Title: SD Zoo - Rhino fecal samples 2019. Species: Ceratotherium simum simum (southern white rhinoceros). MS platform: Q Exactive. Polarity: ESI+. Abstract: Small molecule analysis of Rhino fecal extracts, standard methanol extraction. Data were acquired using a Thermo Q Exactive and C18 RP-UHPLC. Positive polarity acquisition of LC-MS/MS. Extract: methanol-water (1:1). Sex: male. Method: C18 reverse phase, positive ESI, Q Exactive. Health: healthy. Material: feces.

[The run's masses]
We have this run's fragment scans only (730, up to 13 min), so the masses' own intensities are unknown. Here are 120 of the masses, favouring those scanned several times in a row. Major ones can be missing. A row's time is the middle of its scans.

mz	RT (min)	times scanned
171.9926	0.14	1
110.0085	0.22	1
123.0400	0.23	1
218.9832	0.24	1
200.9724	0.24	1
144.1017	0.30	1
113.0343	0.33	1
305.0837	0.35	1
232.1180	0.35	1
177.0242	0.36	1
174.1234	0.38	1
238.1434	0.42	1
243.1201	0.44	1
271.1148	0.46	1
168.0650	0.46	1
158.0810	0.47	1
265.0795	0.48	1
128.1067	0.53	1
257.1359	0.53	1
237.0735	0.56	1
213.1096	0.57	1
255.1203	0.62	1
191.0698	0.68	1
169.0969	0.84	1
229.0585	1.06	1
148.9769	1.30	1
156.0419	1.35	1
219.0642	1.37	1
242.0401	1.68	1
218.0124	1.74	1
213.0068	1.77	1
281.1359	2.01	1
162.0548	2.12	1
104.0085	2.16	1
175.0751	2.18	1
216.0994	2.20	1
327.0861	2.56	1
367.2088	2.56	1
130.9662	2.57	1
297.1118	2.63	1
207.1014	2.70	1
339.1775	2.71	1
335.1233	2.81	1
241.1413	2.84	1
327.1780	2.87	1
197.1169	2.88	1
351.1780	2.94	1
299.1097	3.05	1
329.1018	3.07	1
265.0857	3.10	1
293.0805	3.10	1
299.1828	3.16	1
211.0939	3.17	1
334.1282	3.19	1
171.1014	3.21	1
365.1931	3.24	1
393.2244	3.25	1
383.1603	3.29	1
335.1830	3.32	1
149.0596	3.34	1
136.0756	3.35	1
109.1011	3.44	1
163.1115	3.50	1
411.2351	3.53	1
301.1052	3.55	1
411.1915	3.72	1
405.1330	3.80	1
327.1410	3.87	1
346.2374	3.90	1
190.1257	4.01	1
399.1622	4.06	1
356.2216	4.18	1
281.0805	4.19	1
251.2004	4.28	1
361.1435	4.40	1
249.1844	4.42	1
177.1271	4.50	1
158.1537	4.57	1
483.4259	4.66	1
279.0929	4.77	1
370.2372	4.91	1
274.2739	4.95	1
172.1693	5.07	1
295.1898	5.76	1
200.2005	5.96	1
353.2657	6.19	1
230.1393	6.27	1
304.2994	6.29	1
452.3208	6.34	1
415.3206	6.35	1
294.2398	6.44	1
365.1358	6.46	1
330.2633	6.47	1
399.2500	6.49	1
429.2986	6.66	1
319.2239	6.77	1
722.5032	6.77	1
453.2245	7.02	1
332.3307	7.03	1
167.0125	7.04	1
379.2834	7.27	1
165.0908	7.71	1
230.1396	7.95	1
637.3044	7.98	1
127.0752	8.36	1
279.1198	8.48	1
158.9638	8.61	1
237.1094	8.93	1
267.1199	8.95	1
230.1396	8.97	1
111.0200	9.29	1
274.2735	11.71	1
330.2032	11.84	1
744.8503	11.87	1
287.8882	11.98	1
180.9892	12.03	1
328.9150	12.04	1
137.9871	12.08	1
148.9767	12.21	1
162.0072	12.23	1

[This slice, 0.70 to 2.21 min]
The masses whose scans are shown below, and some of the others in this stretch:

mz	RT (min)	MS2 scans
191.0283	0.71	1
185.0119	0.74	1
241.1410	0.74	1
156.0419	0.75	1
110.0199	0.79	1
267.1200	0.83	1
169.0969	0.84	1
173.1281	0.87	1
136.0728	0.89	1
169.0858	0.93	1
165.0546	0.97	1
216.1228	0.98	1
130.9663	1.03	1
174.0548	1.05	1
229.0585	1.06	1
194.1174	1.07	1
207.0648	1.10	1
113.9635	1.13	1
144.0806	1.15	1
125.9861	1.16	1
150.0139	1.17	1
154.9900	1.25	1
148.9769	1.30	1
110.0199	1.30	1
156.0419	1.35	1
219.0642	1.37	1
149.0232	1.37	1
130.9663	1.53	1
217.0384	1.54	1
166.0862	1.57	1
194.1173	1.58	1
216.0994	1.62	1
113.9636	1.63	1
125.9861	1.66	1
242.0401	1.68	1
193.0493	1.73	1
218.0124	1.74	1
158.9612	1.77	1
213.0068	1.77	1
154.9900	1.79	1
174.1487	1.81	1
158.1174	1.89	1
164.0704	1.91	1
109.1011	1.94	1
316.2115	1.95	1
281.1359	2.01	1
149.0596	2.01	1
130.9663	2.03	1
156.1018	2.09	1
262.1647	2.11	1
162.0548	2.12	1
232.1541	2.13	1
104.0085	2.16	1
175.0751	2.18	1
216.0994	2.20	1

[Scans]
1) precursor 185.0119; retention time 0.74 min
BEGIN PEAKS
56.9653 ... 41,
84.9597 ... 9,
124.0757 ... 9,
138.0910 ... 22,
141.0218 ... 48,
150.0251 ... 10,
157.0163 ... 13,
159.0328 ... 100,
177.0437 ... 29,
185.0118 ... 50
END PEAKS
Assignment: Likely calcium adduct ion: CaC6H9O4+. (p = 0.71)

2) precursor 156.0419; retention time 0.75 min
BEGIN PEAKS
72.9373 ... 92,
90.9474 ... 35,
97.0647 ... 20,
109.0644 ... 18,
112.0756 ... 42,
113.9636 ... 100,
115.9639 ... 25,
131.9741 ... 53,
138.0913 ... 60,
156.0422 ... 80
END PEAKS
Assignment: No confident formula. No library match.

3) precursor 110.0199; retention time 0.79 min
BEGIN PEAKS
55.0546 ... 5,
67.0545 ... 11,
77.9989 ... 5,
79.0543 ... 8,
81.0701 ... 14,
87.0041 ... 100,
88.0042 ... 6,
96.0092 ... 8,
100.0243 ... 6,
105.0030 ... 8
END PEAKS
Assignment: Reads as inorganic or metal-containing ion. A better scan would help confirm this. (p = 0.89)

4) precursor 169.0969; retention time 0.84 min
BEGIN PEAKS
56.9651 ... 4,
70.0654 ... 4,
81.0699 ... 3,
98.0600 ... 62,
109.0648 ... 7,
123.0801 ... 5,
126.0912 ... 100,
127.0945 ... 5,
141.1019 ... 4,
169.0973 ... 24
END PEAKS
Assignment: Ion formula C8H13N2O2+; adduct and structure open. (p = 1.00).
Peak formulas, by exact mass:
169.0973 C8H13N2O2+ precursor
141.1019 C7H13N2O+
126.0912 C7H12NO+
109.0648 C7H9O+
98.0600 C5H8NO+
70.0654 C4H8N+

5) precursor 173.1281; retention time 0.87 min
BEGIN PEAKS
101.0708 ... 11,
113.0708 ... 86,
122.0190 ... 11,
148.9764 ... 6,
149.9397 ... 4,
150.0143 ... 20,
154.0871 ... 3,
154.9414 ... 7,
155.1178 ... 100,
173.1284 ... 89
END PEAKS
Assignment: C8H17N2O2+; most likely C8H16N2O2 as [M+H]+. No structure assigned. (p = 0.99).
Chance of each structure for C8H16N2O2 [M+H]+:
0.21 1-(3-hydroxybutyl)-1,3-diazinan-2-one, CC(O)CCN1CCCNC1=O
0.79 something else
Peak formulas, by exact mass:
173.1284 C8H17N2O2+ precursor
155.1178 C8H15N2O+
113.0708 C5H9N2O+
101.0708 C4H9N2O+

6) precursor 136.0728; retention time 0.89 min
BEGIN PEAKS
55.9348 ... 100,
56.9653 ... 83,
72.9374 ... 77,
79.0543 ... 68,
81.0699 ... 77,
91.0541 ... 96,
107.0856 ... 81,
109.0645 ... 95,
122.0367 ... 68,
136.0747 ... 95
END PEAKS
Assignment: Reads as inorganic or metal-containing ion. A better scan would help confirm this. (p = 0.78)

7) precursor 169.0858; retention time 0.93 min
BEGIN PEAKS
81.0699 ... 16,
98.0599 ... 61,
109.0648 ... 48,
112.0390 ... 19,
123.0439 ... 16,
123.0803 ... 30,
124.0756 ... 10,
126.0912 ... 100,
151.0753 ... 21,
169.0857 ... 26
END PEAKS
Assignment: C9H13O3+; most likely C9H12O3 as [M+H]+. No structure assigned.

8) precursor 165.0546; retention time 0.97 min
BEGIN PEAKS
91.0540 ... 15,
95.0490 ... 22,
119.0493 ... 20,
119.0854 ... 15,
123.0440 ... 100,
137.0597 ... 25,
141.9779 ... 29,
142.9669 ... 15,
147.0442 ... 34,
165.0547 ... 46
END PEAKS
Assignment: Ion formula C9H9O3+; adduct and structure open. (p = 1.00).
Peak formulas, by exact mass:
165.0547 C9H9O3+ precursor
147.0442 C9H7O2+
137.0597 C8H9O2+
123.0440 C7H7O2+
119.0493 C8H7O+
95.0490 C6H7O+
91.0540 C7H7+

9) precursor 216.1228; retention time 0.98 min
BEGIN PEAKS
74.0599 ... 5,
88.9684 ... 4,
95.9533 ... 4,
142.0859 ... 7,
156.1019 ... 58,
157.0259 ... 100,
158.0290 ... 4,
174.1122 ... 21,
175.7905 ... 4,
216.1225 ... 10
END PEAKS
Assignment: Ion formula probably C10H18NO4+. Some main peaks are unassigned, so the spectrum may be mixed.

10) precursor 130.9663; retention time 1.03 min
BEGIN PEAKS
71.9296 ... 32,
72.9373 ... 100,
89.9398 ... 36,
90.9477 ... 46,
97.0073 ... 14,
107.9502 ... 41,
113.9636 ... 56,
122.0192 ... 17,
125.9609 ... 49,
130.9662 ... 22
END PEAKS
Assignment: Reads as inorganic or metal-containing ion. (p = 0.80)

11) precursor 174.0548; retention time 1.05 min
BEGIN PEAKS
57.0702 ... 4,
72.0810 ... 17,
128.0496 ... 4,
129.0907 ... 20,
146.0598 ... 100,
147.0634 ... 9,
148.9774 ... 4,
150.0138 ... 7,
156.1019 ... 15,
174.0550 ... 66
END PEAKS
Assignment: C10H8NO2+; most likely C10H7NO2 as [M+H]+. No structure assigned. (p = 0.95).
Chance of each structure for C10H7NO2 [M+H]+:
0.23 2-quinolinecarboxylic acid, O=C(O)c1ccc2ccccc2n1
0.77 something else
Peak formulas, by exact mass:
174.0550 C10H8NO2+ precursor
146.0598 C9H8NO+
128.0496 C9H6N+

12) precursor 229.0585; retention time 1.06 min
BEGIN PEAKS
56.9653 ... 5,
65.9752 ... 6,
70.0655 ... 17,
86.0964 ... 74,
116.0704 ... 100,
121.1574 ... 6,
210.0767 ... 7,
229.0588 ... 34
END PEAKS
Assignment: Ion formula probably C10H10N2NaO3+. Another ion of the same compound would help confirm this.

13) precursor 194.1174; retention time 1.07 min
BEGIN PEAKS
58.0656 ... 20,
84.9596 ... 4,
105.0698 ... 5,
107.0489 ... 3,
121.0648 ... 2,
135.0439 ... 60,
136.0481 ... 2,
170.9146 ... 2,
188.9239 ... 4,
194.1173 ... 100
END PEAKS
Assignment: [M]+ of C11H16NO2; best candidate, uncertain: (4-carboxyphenyl)methyl-trimethylazanium, C[N+](C)(C)Cc1ccc(C(=O)O)cc1. (p = 0.56).
Chance of each structure for C11H16NO2 [M]+:
0.56 (4-carboxyphenyl)methyl-trimethylazanium, C[N+](C)(C)Cc1ccc(C(=O)O)cc1
0.06 (3-carboxyphenyl)methyl-trimethylazanium, C[N+](C)(C)Cc1cccc(C(=O)O)c1
0.38 something else
Peak formulas, by exact mass:
194.1173 C11H16NO2+ precursor
135.0439 C8H7O2+
107.0489 C7H7O+
105.0698 C8H9+
58.0656 C3H8N+

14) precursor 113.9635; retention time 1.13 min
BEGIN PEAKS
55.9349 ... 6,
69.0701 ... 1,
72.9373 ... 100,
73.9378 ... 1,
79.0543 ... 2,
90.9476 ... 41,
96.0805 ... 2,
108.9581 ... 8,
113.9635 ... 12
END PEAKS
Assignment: Likely iron adduct ion: FeC2H4NO+. (p = 0.97)

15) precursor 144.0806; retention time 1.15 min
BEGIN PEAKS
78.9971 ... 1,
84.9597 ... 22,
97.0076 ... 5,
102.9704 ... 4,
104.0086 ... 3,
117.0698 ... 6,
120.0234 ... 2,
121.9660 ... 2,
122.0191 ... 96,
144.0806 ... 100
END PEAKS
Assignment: Ion formula probably C10H10N+. Possibly formed in the source. Some main peaks are unassigned, so the spectrum may be mixed.

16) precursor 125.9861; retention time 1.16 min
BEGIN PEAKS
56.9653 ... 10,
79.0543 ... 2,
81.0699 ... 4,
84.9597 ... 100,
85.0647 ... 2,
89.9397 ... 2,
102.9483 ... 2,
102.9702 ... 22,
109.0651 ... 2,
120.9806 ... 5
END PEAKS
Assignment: Likely calcium adduct ion: CaC3H4NO2+. (p = 0.65)

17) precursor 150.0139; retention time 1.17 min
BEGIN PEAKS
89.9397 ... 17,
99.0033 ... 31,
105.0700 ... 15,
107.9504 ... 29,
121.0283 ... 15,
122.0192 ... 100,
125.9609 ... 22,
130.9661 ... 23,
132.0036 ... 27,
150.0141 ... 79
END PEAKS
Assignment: Neutral losses: H2O to 132.0036, CO to 122.0192. No confident formula. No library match.

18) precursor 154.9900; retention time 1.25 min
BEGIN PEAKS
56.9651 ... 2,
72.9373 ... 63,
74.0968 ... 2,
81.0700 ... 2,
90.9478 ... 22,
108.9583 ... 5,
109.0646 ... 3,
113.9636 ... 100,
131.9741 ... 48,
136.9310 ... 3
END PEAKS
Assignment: Reads as inorganic or metal-containing ion. (p = 0.80)

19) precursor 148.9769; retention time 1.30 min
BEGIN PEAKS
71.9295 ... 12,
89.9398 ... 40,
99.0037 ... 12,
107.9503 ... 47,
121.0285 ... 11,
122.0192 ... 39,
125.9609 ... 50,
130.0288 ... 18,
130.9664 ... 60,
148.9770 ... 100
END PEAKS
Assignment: Reads as inorganic or metal-containing ion. (p = 0.80)

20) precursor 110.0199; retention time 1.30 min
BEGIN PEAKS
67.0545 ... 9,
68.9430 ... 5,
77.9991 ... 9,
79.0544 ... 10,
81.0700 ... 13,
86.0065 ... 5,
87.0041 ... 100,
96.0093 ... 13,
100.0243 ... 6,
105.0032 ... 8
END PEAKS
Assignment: Reads as inorganic or metal-containing ion. A better scan would help confirm this. (p = 0.89)

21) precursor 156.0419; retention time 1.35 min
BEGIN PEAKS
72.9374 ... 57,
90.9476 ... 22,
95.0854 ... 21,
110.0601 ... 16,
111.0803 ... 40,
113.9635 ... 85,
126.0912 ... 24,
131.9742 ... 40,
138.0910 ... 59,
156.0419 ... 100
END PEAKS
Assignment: Ion formula probably C8H7NNaO+. Another ion of the same compound would help confirm this. Some main peaks are unassigned, so the spectrum may be mixed.

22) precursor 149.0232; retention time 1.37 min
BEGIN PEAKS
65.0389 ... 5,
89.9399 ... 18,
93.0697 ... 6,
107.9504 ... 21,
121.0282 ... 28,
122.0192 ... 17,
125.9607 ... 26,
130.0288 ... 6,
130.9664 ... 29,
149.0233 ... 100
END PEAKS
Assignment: Reads as inorganic or metal-containing ion. (p = 0.80)

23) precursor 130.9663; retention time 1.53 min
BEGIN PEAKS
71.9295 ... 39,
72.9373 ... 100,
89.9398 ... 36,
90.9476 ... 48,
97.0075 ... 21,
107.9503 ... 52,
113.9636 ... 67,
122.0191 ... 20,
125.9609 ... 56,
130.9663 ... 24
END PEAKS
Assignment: Reads as inorganic or metal-containing ion. (p = 0.80)

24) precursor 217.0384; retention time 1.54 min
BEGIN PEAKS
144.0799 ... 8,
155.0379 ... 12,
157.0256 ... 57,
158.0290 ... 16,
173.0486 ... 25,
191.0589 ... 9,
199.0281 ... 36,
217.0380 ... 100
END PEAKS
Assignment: Neutral losses: H2O to 199.0281, CO2 to 173.0486. Formula candidates: C5H15O5P2+, score 0.48. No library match.

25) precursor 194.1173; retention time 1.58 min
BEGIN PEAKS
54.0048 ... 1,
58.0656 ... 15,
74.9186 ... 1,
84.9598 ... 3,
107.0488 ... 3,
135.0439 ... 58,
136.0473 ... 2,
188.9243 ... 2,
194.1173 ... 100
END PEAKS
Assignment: [M]+ of C11H16NO2; best candidate, uncertain: (4-carboxyphenyl)methyl-trimethylazanium, C[N+](C)(C)Cc1ccc(C(=O)O)cc1. (p = 0.57).
Chance of each structure for C11H16NO2 [M]+:
0.57 (4-carboxyphenyl)methyl-trimethylazanium, C[N+](C)(C)Cc1ccc(C(=O)O)cc1
0.06 (3-carboxyphenyl)methyl-trimethylazanium, C[N+](C)(C)Cc1cccc(C(=O)O)c1
0.37 something else
Peak formulas, by exact mass:
194.1173 C11H16NO2+ precursor
135.0439 C8H7O2+
107.0488 C7H7O+
58.0656 C3H8N+

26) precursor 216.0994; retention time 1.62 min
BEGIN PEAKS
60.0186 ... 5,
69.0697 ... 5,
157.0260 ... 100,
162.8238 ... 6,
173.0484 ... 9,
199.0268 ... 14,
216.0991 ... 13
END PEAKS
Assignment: Ion formula probably C11H15NNaO2+. (p = 0.51).
Peak formulas, by exact mass:
216.0991 C11H15NNaO2+ precursor
157.0260 C8H6NaO2+
69.0697 C5H9+

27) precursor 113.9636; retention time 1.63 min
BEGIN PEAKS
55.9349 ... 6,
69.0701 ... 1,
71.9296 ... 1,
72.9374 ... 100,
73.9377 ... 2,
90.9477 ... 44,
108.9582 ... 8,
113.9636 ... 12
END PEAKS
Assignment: Reads as inorganic or metal-containing ion. (p = 0.80)

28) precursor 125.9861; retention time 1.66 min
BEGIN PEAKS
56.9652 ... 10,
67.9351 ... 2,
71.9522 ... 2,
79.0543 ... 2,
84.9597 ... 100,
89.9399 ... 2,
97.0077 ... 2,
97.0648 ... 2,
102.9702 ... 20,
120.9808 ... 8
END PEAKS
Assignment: Likely calcium adduct ion: CaC3H4NO2+. (p = 0.65)

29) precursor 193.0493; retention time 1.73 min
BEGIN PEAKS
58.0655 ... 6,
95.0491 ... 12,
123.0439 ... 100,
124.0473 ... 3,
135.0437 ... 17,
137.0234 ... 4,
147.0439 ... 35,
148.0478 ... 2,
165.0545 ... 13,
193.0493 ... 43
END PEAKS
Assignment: C10H9O4+; most likely C10H8O4 as [M+H]+. No structure assigned. (p = 0.88).
Peak formulas, by exact mass:
193.0493 C10H9O4+ precursor
165.0545 C9H9O3+
147.0439 C9H7O2+
137.0234 C7H5O3+
135.0437 C8H7O2+
123.0439 C7H7O2+
95.0491 C6H7O+

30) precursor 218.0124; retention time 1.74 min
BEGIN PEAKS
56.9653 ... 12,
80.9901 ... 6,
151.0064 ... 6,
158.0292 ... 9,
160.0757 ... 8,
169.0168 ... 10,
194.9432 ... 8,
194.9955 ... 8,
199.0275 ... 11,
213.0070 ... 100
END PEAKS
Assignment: Reads as metal adduct ion. (p = 0.56)

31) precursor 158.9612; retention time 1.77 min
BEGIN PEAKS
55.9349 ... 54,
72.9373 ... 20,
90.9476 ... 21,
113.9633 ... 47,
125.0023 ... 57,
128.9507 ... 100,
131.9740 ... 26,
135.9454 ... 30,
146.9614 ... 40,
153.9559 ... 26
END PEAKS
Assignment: Reads as inorganic or metal-containing ion. (p = 0.80)

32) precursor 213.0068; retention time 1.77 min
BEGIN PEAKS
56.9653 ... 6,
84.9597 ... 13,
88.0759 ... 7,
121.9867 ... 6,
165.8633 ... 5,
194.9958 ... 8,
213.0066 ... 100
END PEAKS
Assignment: Reads as inorganic or metal-containing ion. A better scan would help confirm this. (p = 0.78)

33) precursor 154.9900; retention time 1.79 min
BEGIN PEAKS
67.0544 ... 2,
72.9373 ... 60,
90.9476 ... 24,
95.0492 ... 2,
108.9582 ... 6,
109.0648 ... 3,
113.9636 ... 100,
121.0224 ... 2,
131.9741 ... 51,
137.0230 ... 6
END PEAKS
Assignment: Reads as inorganic or metal-containing ion. (p = 0.80)

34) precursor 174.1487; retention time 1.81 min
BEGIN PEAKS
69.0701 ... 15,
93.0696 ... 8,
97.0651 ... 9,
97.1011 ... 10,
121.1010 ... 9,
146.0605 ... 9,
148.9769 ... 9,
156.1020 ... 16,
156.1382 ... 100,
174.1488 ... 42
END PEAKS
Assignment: [M+H]+ of C9H19NO2; best candidate, uncertain: 9-aminononanoic acid, NCCCCCCCCC(=O)O. (p = 0.66).
Chance of each structure for C9H19NO2 [M+H]+:
0.66 9-aminononanoic acid, NCCCCCCCCC(=O)O
0.34 something else
Peak formulas, by exact mass:
174.1488 C9H20NO2+ precursor
156.1382 C9H18NO+
121.1010 C9H13+
97.1011 C7H13+
97.0651 C6H9O+
93.0696 C7H9+
69.0701 C5H9+

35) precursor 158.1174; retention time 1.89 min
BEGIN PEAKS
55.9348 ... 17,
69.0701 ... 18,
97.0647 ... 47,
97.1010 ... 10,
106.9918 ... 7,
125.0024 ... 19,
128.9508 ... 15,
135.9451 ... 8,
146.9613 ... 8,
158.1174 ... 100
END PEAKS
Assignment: Ion formula C8H16NO2+; adduct and structure open.

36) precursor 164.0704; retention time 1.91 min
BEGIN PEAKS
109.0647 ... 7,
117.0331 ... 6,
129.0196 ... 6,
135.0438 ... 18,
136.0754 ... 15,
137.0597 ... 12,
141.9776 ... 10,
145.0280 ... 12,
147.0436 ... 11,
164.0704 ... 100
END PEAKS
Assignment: C9H10NO2+; most likely C9H9NO2 as [M+H]+. No structure assigned. A better scan would help confirm this. (p = 0.71).
Chance of each structure for C9H9NO2 [M+H]+:
0.16 COC1=CC(=O)C2C1C2(C)C#N
0.10 3-amino-2H-chromen-7-ol, NC1=Cc2ccc(O)cc2OC1
0.03 5,6,7,8-tetrahydroquinoline-2,3-dione, O=C1C=C2CCCCC2=NC1=O
0.71 something else
Peak formulas, by exact mass:
164.0704 C9H10NO2+ precursor
147.0436 C9H7O2+
137.0597 C8H9O2+
136.0754 C8H10NO+
135.0438 C8H7O2+
117.0331 C8H5O+
109.0647 C7H9O+

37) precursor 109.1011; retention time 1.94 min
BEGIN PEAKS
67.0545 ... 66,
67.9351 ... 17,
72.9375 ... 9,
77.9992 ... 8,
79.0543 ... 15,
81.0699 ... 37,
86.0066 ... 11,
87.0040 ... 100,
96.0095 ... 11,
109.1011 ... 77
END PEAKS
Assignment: Ion formula C8H13+; adduct and structure open. Possibly formed in the source.

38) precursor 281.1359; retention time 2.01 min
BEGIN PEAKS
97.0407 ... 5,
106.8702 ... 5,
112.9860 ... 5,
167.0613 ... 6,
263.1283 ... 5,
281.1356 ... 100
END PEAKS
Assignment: Ion formula probably C13H22NaO5+. Another ion of the same compound would help confirm this.

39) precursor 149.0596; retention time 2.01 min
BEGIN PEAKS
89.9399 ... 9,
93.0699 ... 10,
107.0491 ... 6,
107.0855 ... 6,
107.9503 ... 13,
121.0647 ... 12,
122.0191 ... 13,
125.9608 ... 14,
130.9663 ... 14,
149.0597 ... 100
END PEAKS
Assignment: Ion formula probably C9H9O2+.

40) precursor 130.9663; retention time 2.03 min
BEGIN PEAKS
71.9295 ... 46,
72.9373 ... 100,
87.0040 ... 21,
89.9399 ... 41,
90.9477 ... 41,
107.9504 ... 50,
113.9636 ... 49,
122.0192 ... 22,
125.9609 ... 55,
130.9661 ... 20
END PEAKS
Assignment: Reads as inorganic or metal-containing ion. (p = 0.80)

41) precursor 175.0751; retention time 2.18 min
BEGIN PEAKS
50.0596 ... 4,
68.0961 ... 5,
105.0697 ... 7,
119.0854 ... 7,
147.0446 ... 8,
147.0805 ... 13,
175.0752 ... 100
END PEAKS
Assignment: C11H11O2+; most likely C11H10O2 as [M+H]+. No structure assigned. (p = 0.73).
Chance of each structure for C11H10O2 [M+H]+:
0.14 7-methyl-1-oxo-2,3-dihydroindene-4-carbaldehyde, Cc1ccc(C=O)c2c1C(=O)CC2
0.04 4-(2-methylprop-2-enoyl)benzaldehyde, C=C(C)C(=O)c1ccc(C=O)cc1
0.04 2-ethynyl-3,5,6-trimethylcyclohexa-2,5-diene-1,4-dione, C#CC1=C(C)C(=O)C(C)=C(C)C1=O
0.03 7-prop-2-enyl-3H-1-benzofuran-2-one, C=CCc1cccc2c1OC(=O)C2
0.75 something else
Peak formulas, by exact mass:
175.0752 C11H11O2+ precursor
147.0805 C10H11O+
147.0446 C9H7O2+
119.0854 C9H11+
105.0697 C8H9+

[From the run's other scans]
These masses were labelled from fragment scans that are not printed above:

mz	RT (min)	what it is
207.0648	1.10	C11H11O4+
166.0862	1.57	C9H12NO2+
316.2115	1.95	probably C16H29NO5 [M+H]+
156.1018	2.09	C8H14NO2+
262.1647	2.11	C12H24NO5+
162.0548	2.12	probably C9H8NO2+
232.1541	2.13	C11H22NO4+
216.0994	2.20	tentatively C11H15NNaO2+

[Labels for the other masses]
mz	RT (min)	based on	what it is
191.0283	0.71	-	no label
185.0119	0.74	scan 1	probably a calcium adduct ion
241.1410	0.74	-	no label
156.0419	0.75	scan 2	no label
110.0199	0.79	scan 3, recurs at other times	probably an inorganic or metal-containing ion (perhaps background, or a peak's tail)
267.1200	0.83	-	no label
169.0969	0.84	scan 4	C8H13N2O2+
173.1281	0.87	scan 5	probably C8H16N2O2 [M+H]+
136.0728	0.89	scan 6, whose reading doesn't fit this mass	no label
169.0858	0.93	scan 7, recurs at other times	probably C9H12O3 [M+H]+ (perhaps background, or a peak's tail)
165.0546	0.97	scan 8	C9H9O3+
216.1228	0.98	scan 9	tentatively C10H18NO4+ (the spectrum may be mixed)
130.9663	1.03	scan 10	probably an inorganic or metal-containing ion
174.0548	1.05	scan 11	probably C10H7NO2 [M+H]+
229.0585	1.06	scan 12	tentatively C10H10N2NaO3+
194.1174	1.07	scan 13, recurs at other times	tentatively (4-carboxyphenyl)methyl-trimethylazanium, C11H16NO2 [M]+, usually a lab contaminant (perhaps background, or a peak's tail)
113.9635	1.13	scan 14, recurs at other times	probably an iron adduct ion (perhaps background, or a peak's tail)
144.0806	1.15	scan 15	tentatively C10H10N+ (the spectrum may be mixed)
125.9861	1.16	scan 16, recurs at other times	probably a calcium adduct ion (perhaps background, or a peak's tail)
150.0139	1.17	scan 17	no label
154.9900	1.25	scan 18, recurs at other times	probably an inorganic or metal-containing ion (perhaps background, or a peak's tail)
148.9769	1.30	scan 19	probably an inorganic or metal-containing ion
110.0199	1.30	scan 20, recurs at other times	probably an inorganic or metal-containing ion (perhaps background, or a peak's tail)
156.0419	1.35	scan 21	tentatively C8H7NNaO+ (the spectrum may be mixed)
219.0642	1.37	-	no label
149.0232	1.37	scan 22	probably an inorganic or metal-containing ion
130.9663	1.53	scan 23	probably an inorganic or metal-containing ion
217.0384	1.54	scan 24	no label
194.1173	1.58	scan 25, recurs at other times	tentatively (4-carboxyphenyl)methyl-trimethylazanium, C11H16NO2 [M]+, usually a lab contaminant (perhaps background, or a peak's tail)
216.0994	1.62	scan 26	tentatively C11H15NNaO2+
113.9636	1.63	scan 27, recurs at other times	probably an inorganic or metal-containing ion (perhaps background, or a peak's tail)
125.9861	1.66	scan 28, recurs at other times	probably a calcium adduct ion (perhaps background, or a peak's tail)
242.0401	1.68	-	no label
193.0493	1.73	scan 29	probably C10H8O4 [M+H]+
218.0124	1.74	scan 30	probably a metal adduct ion
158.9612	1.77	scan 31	probably an inorganic or metal-containing ion
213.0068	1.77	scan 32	probably an inorganic or metal-containing ion
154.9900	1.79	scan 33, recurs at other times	probably an inorganic or metal-containing ion (perhaps background, or a peak's tail)
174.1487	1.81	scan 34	tentatively 9-aminononanoic acid, C9H19NO2 [M+H]+
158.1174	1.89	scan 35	probably C8H16NO2+
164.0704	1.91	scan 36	probably C9H9NO2 [M+H]+
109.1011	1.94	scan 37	probably C8H13+
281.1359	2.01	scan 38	tentatively C13H22NaO5+
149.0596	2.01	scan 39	tentatively C9H9O2+
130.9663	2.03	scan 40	probably an inorganic or metal-containing ion
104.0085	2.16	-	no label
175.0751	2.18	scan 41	probably C11H10O2 [M+H]+